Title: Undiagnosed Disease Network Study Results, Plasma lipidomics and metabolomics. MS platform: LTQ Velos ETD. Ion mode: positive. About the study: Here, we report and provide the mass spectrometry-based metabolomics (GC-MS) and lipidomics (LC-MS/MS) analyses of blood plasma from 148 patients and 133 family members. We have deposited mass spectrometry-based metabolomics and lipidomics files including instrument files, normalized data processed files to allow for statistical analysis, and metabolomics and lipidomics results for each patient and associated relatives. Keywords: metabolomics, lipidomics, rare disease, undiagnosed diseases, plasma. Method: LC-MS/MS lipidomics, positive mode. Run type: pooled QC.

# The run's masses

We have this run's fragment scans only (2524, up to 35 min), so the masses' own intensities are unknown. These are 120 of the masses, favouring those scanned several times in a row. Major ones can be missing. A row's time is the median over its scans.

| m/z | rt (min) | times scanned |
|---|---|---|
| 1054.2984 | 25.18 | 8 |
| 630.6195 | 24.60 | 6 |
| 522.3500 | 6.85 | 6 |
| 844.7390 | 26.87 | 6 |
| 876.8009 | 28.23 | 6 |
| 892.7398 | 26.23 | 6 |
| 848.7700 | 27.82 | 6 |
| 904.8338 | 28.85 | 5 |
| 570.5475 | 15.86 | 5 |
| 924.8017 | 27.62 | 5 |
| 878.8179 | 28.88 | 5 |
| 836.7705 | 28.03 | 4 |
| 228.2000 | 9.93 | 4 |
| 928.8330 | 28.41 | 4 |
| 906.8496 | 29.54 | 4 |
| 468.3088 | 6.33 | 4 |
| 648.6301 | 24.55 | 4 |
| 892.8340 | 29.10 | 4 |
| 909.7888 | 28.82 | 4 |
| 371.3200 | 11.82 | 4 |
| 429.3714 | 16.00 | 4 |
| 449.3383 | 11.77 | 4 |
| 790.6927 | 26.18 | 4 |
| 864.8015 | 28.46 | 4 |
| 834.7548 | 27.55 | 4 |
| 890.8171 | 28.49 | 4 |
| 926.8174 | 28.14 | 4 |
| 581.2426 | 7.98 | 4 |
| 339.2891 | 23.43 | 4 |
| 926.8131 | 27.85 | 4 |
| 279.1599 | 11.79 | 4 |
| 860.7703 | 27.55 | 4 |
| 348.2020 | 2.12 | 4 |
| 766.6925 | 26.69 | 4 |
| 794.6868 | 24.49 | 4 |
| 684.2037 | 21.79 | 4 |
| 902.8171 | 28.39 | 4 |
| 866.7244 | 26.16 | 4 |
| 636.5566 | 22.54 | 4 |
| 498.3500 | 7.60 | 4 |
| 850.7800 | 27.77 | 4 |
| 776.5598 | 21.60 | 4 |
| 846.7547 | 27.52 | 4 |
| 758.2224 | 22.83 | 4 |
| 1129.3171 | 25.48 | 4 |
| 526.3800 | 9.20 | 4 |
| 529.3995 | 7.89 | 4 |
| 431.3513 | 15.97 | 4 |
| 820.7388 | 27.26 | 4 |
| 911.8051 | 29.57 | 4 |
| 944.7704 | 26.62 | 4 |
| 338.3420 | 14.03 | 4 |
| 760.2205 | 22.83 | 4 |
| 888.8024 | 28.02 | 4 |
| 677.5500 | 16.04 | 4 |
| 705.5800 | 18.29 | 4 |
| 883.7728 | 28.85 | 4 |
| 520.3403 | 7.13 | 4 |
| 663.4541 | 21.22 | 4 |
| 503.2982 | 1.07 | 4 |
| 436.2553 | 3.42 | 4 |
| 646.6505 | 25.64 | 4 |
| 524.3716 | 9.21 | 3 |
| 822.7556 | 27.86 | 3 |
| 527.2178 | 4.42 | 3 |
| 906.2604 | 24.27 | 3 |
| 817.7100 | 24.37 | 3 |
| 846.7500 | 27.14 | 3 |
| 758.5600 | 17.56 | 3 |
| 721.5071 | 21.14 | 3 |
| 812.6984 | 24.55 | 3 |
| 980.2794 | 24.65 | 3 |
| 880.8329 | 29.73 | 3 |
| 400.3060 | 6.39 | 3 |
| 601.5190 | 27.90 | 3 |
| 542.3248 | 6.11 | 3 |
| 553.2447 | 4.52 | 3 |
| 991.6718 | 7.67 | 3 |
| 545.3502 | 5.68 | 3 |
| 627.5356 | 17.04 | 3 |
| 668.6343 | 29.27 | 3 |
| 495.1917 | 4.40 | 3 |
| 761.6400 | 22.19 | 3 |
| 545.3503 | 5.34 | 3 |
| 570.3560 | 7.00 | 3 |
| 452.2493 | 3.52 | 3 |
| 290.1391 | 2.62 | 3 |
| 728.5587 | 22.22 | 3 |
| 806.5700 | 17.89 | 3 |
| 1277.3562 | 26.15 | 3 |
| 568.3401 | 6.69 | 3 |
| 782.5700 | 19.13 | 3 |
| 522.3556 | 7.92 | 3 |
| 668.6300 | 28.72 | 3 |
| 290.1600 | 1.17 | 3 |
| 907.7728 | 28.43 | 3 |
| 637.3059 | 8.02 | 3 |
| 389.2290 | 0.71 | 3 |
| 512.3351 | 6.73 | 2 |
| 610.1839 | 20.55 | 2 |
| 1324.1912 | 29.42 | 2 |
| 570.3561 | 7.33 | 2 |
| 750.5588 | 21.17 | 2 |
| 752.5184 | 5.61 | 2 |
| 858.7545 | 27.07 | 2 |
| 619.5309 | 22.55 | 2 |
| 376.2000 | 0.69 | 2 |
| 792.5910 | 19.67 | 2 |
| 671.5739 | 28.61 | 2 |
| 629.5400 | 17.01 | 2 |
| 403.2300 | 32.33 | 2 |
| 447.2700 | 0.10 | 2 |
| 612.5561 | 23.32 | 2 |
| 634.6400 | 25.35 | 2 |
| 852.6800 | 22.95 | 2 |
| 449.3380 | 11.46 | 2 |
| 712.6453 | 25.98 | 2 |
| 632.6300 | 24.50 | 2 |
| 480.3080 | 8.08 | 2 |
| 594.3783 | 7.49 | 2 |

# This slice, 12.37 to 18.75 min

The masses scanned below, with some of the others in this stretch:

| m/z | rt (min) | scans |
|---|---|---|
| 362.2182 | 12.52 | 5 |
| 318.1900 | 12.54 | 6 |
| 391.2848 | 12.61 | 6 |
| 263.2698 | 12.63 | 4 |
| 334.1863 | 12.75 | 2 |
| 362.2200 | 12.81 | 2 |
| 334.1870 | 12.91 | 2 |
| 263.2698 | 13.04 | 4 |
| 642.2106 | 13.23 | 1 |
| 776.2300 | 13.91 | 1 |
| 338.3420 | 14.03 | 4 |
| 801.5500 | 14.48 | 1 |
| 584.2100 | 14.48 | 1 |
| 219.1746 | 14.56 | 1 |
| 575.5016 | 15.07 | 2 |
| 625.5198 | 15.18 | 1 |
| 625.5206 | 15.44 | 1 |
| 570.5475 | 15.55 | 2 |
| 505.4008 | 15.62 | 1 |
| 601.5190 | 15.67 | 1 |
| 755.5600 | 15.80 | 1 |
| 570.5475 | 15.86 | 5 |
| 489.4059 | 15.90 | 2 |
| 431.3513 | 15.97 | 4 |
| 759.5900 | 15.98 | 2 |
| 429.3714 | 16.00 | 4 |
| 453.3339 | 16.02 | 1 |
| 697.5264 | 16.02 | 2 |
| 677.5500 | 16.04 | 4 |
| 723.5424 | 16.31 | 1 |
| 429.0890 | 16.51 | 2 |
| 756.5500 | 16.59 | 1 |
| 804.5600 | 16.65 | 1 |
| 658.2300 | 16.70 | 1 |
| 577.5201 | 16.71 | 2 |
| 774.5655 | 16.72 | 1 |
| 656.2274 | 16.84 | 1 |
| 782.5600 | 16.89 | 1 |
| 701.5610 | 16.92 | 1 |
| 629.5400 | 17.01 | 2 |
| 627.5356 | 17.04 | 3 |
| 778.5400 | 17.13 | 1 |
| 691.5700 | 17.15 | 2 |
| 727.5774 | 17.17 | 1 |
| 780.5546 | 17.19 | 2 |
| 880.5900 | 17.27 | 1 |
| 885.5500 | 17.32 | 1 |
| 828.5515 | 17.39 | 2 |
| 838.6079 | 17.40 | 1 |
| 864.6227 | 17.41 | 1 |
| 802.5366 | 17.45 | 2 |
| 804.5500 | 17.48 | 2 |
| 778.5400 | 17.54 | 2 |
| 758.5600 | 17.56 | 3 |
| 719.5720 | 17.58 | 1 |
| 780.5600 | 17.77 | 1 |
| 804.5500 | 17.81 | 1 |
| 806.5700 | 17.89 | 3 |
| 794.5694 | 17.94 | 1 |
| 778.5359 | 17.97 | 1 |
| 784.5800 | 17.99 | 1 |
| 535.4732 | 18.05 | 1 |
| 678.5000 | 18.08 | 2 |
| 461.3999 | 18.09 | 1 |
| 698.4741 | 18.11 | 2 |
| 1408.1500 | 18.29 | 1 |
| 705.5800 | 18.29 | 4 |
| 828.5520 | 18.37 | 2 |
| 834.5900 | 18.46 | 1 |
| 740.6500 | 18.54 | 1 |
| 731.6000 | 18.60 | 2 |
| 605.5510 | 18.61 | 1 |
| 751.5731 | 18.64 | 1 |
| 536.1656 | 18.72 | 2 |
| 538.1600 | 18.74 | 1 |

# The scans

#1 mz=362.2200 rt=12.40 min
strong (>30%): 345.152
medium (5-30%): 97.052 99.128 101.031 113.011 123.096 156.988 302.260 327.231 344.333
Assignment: Tentative composition C17H32NO7+. This scan alone may not settle the call.

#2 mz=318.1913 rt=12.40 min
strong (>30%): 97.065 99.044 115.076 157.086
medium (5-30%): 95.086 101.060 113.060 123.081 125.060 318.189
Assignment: Likely formula C15H24O6 ([M+NH4]+, ion C15H28NO6+).
Peak formulas, by exact mass: 95.086 C7H11+ | 97.065 C6H9O+ | 99.044 C5H7O2+ | 101.060 C5H9O2+ | 113.060 C6H9O2+ | 115.076 C6H11O2+ | 123.081 C8H11O+ | 125.060 C7H9O2+ | 157.086 C8H13O3+ | 318.189 precursor
Chance of each structure for C15H24O6 [M+NH4]+: 0.11 CC=COC1C(C2COC(C)(C)O2)OC2OC(C)(C)OC21 | 0.89 none of these

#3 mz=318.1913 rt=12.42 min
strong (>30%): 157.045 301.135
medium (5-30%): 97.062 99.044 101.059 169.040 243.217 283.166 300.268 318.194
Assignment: The ion is C15H28NO6+. This scan alone may not settle the call. Some main peaks are unassigned, so the spectrum may be mixed.

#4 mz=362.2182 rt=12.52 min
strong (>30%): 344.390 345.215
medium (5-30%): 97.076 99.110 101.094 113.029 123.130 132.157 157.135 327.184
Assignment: The ion is C17H32NO7+. This scan alone may not settle the call.

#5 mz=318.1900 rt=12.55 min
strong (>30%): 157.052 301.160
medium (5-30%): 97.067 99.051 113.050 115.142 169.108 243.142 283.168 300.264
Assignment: The ion is C15H28NO6+. This scan alone may not settle the call.

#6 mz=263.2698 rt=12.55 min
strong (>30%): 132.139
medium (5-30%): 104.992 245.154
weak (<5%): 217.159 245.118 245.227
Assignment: Tentative composition C14H35N2O2+.
Peak formulas, by exact mass: 132.139 C7H18NO+

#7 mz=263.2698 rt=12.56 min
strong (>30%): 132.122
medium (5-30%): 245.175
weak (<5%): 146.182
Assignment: Tentative composition C14H35N2O2+. This scan alone may not settle the call. Some main peaks are unassigned, so the spectrum may be mixed.

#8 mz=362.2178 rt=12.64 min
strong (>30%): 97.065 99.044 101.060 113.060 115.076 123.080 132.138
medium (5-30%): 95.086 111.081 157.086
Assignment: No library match. Tentative formulas, best first: C17H32NO7+ 0.72. Under C17H32NO7+: fragments: 157.086 C8H13O3+, 123.080 C8H11O+, 115.076 C6H11O2+, 113.060 C6H9O2+, 111.081 C7H11O+, 101.060 C5H9O2+, 99.044 C5H7O2+, 97.065 C6H9O+, 95.086 C7H11+.

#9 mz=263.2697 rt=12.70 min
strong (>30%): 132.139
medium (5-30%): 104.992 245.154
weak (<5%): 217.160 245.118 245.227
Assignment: Tentative composition C14H35N2O2+.
Peak formulas, by exact mass: 132.139 C7H18NO+

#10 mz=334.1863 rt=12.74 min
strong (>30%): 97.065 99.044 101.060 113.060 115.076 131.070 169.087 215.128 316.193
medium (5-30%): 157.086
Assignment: Tentative composition C15H28NO7+. This spectrum alone may not be enough to confirm it.
Peak formulas, by exact mass: 97.065 C6H9O+ | 99.044 C5H7O2+ | 101.060 C5H9O2+ | 113.060 C6H9O2+ | 115.076 C6H11O2+ | 131.070 C6H11O3+ | 157.086 C8H13O3+ | 169.087 C9H13O3+ | 215.128 C11H19O4+

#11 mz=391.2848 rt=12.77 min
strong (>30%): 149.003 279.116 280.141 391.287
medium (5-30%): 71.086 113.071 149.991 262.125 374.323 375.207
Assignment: Tentative composition C24H39O4+. This scan alone may not settle the call. Some main peaks are unassigned, so the spectrum may be mixed.

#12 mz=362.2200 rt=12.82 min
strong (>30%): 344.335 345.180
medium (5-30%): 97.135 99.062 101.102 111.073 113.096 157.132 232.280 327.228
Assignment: The ion is C17H32NO7+. This scan alone may not settle the call.

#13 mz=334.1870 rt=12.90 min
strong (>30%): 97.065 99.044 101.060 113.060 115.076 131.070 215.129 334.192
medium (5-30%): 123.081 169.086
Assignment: Tentative composition C15H28NO7+. This spectrum alone may not be enough to confirm it.
Peak formulas, by exact mass: 97.065 C6H9O+ | 99.044 C5H7O2+ | 101.060 C5H9O2+ | 113.060 C6H9O2+ | 115.076 C6H11O2+ | 123.081 C8H11O+ | 131.070 C6H11O3+ | 169.086 C9H13O3+ | 215.129 C11H19O4+

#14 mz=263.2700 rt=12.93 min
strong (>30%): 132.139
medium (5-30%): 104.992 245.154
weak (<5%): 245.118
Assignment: Tentative composition C14H35N2O2+.
Peak formulas, by exact mass: 132.139 C7H18NO+

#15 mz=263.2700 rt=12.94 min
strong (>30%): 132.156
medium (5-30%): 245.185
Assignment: Tentative composition C14H35N2O2+. This scan alone may not settle the call. Some main peaks are unassigned, so the spectrum may be mixed.

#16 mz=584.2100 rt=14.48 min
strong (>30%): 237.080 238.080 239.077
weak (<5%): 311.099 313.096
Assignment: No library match. Tentative formulas, best first: C28H35NNaO11+ 0.46.

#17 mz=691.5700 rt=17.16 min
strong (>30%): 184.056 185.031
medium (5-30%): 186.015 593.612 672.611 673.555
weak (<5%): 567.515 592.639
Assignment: Reads as inorganic or metal-containing ion. This scan alone may not settle the call.

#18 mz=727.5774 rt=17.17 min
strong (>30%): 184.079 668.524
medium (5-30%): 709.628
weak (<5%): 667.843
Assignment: Tentative composition C41H80N2O6P+. This scan alone may not settle the call. Some main peaks are unassigned, so the spectrum may be mixed.

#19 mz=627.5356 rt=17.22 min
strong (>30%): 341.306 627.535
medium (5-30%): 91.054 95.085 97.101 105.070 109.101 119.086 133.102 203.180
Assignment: Tentative composition C41H71O4+.
Peak formulas, by exact mass: 91.054 C7H7+ | 95.085 C7H11+ | 97.101 C7H13+ | 105.070 C8H9+ | 109.101 C8H13+ | 119.086 C9H11+ | 133.102 C10H13+ | 203.180 C15H23+ | 341.306 C21H41O3+ | 627.535 precursor

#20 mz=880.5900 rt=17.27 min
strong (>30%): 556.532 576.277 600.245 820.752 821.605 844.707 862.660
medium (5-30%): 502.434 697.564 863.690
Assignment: Tentative composition C45H87NO13P+. This scan alone may not settle the call.

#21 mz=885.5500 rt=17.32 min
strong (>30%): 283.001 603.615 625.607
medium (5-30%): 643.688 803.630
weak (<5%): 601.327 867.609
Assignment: Tentative composition C45H83NaO13P+. This scan alone may not settle the call.

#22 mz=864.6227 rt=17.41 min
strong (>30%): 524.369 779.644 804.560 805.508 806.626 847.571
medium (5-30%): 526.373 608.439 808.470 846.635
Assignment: Tentative composition C46H90NO11S+. This scan alone may not settle the call.

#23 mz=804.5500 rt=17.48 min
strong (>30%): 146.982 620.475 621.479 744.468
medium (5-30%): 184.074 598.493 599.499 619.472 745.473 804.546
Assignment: Tentative composition C44H80NNaO8P+. Likely class: Glycerophospholipids.
Peak formulas, by exact mass: 146.982 C2H5NaO4P+ | 620.475 C35H68NNaO4P+ | 804.546 precursor

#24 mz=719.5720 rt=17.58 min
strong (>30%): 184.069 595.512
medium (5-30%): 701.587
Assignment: Tentative composition C39H80N2O7P+.

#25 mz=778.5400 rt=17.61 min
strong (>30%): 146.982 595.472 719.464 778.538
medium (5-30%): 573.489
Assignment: Tentative composition C42H78NNaO8P+. Likely class: Glycerophospholipids.
Peak formulas, by exact mass: 146.982 C2H5NaO4P+ | 719.464 C39H69NaO8P+ (C3H9N lost) | 778.538 precursor

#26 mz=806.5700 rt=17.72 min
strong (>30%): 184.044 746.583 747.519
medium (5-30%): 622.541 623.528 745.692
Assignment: Tentative composition C46H81NO8P+.
Peak formulas, by exact mass: 622.541 C38H72NO5+ | 747.519 C43H74NO7P+•

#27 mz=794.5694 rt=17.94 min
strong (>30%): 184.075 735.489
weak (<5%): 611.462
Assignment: Tentative composition C45H81NO8P+.

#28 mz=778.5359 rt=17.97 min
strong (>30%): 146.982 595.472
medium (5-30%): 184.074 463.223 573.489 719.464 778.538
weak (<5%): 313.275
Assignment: Tentative composition C42H78NNaO8P+.
Peak formulas, by exact mass: 146.982 C2H5NaO4P+ | 313.275 C19H37O3+ | 463.223 C23H37NaO6P+ | 719.464 C39H69NaO8P+ (C3H9N lost) | 778.538 precursor

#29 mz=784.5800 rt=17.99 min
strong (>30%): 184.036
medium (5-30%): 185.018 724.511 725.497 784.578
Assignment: Tentative composition C44H83NO8P+. This scan alone may not settle the call.
Peak formulas, by exact mass: 184.036 C8H8O5+• | 784.578 precursor

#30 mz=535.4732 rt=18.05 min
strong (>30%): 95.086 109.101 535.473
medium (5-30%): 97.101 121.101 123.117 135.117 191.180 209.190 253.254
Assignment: Tentative composition C34H63O4+.
Peak formulas, by exact mass: 95.086 C7H11+ | 97.101 C7H13+ | 109.101 C8H13+ | 121.101 C9H13+ | 123.117 C9H15+ | 135.117 C10H15+ | 191.180 C14H23+ | 209.190 C14H25O+ | 253.254 C17H33O+ | 535.473 precursor

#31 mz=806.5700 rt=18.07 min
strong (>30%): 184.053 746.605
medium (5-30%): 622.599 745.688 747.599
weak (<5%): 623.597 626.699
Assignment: Tentative composition C46H81NO8P+. This scan alone may not settle the call.

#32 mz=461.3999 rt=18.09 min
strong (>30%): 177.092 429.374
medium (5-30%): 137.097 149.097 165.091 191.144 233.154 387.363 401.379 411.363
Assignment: Likely formula C30H52O3 ([M+H]+, ion C30H53O3+).
Peak formulas, by exact mass: 137.097 C9H13O+ | 149.097 C10H13O+ | 165.091 C10H13O2+ | 177.092 C11H13O2+ | 191.144 C13H19O+ | 233.154 C15H21O2+ | 387.363 C27H47O+ (C3H6O2 lost) | 401.379 C28H49O+ (C2H4O2 lost) | 411.363 C29H47O+ | 429.374 C29H49O2+ (CH4O lost)
Chance of each structure for C30H52O3 [M+H]+: 0.23 COC12OC(C)(CCCC(C)CCCC(C)CCCC(C)C)CCC1=C(C)C(=O)C(C)=C2C | 0.11 COCc1c(C)c(C)c(O)c2c1OC(C)(CCCC(C)CCCC(C)CCCC(C)C)CC2 | 0.06 COCc1c(C)c2c(c(C)c1O)CCC(C)(CCCC(C)CCCC(C)CCCC(C)C)O2 | 0.06 COC1Cc2c(C)c(O)c(C)c(C)c2OC1(C)CCCC(C)CCCC(C)CCCC(C)C | 0.06 COC(C)(CCCC(C)CCCC(C)CCCC(C)C)CCC1=C(C)C(=O)C(C)=C(C)C1=O | 0.48 none of these

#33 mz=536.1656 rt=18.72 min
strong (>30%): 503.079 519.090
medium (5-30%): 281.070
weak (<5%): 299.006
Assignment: Reads as siloxane background ion. This scan alone may not settle the call.

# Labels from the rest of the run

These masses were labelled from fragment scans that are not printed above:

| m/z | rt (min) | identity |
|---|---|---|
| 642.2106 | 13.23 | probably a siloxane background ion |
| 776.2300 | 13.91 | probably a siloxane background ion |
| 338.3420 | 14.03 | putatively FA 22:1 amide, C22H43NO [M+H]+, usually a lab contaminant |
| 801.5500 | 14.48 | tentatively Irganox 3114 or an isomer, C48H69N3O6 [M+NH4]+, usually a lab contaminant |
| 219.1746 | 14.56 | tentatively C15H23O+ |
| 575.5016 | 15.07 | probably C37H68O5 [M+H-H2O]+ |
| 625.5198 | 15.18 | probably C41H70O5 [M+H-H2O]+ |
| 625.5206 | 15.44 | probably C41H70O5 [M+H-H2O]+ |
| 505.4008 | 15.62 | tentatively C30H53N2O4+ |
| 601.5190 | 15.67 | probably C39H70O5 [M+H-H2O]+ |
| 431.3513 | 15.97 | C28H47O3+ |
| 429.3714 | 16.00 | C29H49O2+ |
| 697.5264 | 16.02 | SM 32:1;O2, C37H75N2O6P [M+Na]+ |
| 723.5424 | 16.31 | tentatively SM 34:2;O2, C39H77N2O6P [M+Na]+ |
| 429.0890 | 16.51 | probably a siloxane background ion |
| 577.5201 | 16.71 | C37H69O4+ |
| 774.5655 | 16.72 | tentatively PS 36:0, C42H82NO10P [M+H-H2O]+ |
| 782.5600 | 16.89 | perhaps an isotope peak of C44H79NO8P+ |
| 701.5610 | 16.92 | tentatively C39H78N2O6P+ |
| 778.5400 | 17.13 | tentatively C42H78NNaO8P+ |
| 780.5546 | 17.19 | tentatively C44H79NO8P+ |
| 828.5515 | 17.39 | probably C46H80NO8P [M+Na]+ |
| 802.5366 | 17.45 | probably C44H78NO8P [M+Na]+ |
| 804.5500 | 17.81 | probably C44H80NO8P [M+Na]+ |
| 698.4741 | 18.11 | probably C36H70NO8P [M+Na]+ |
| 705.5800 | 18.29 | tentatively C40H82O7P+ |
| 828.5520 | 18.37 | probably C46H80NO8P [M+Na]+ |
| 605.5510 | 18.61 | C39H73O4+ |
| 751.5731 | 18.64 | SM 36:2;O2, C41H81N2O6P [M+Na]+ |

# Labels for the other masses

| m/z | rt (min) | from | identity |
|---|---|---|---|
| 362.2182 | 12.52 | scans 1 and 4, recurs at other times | tentatively C17H32NO7+ (perhaps background, or a peak's tail) |
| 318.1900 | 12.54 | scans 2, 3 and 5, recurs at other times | probably C15H24O6 [M+NH4]+ (perhaps background, or a peak's tail) |
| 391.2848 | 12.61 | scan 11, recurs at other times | tentatively C24H39O4+ (the spectrum may be mixed) (perhaps background, or a peak's tail) |
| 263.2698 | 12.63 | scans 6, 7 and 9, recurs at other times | tentatively C14H35N2O2+ (perhaps background, or a peak's tail) |
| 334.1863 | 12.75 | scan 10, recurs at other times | tentatively C15H28NO7+ (perhaps background, or a peak's tail) |
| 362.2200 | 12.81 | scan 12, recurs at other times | probably C17H32NO7+ (perhaps background, or a peak's tail) |
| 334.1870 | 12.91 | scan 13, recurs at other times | tentatively C15H28NO7+ (perhaps background, or a peak's tail) |
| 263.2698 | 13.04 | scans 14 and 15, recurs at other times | tentatively C14H35N2O2+ (perhaps background, or a peak's tail) |
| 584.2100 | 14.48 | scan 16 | unassigned |
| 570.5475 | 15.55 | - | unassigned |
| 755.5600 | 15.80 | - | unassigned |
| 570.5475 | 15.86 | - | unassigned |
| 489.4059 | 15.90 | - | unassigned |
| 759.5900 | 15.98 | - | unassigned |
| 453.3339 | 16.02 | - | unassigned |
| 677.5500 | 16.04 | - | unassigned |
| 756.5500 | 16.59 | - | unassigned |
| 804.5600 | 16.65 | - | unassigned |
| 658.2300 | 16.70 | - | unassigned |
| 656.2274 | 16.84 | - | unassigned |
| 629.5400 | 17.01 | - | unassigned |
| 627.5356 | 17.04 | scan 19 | tentatively C41H71O4+ |
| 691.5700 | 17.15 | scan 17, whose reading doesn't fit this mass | unassigned |
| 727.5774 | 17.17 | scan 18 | tentatively C41H80N2O6P+ (the spectrum may be mixed) |
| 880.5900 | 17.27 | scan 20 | tentatively C45H87NO13P+ |
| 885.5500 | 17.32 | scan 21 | tentatively C45H83NaO13P+ |
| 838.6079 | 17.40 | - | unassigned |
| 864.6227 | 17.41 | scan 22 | tentatively C46H90NO11S+ |
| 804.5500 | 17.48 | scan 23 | tentatively C44H80NNaO8P+ |
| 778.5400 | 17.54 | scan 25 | tentatively C42H78NNaO8P+ |
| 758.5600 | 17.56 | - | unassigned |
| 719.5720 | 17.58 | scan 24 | tentatively C39H80N2O7P+ |
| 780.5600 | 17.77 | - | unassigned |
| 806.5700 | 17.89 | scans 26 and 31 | tentatively C46H81NO8P+ |
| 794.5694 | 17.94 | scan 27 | tentatively C45H81NO8P+ |
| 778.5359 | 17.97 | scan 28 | tentatively C42H78NNaO8P+ |
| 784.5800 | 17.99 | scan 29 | tentatively C44H83NO8P+ |
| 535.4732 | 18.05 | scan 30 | tentatively C34H63O4+ |
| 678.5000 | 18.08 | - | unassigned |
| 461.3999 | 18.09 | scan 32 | probably C30H52O3 [M+H]+ |
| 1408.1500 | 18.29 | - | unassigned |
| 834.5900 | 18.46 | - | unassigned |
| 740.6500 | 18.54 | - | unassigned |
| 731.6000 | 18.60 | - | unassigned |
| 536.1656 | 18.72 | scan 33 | probably a siloxane background ion |
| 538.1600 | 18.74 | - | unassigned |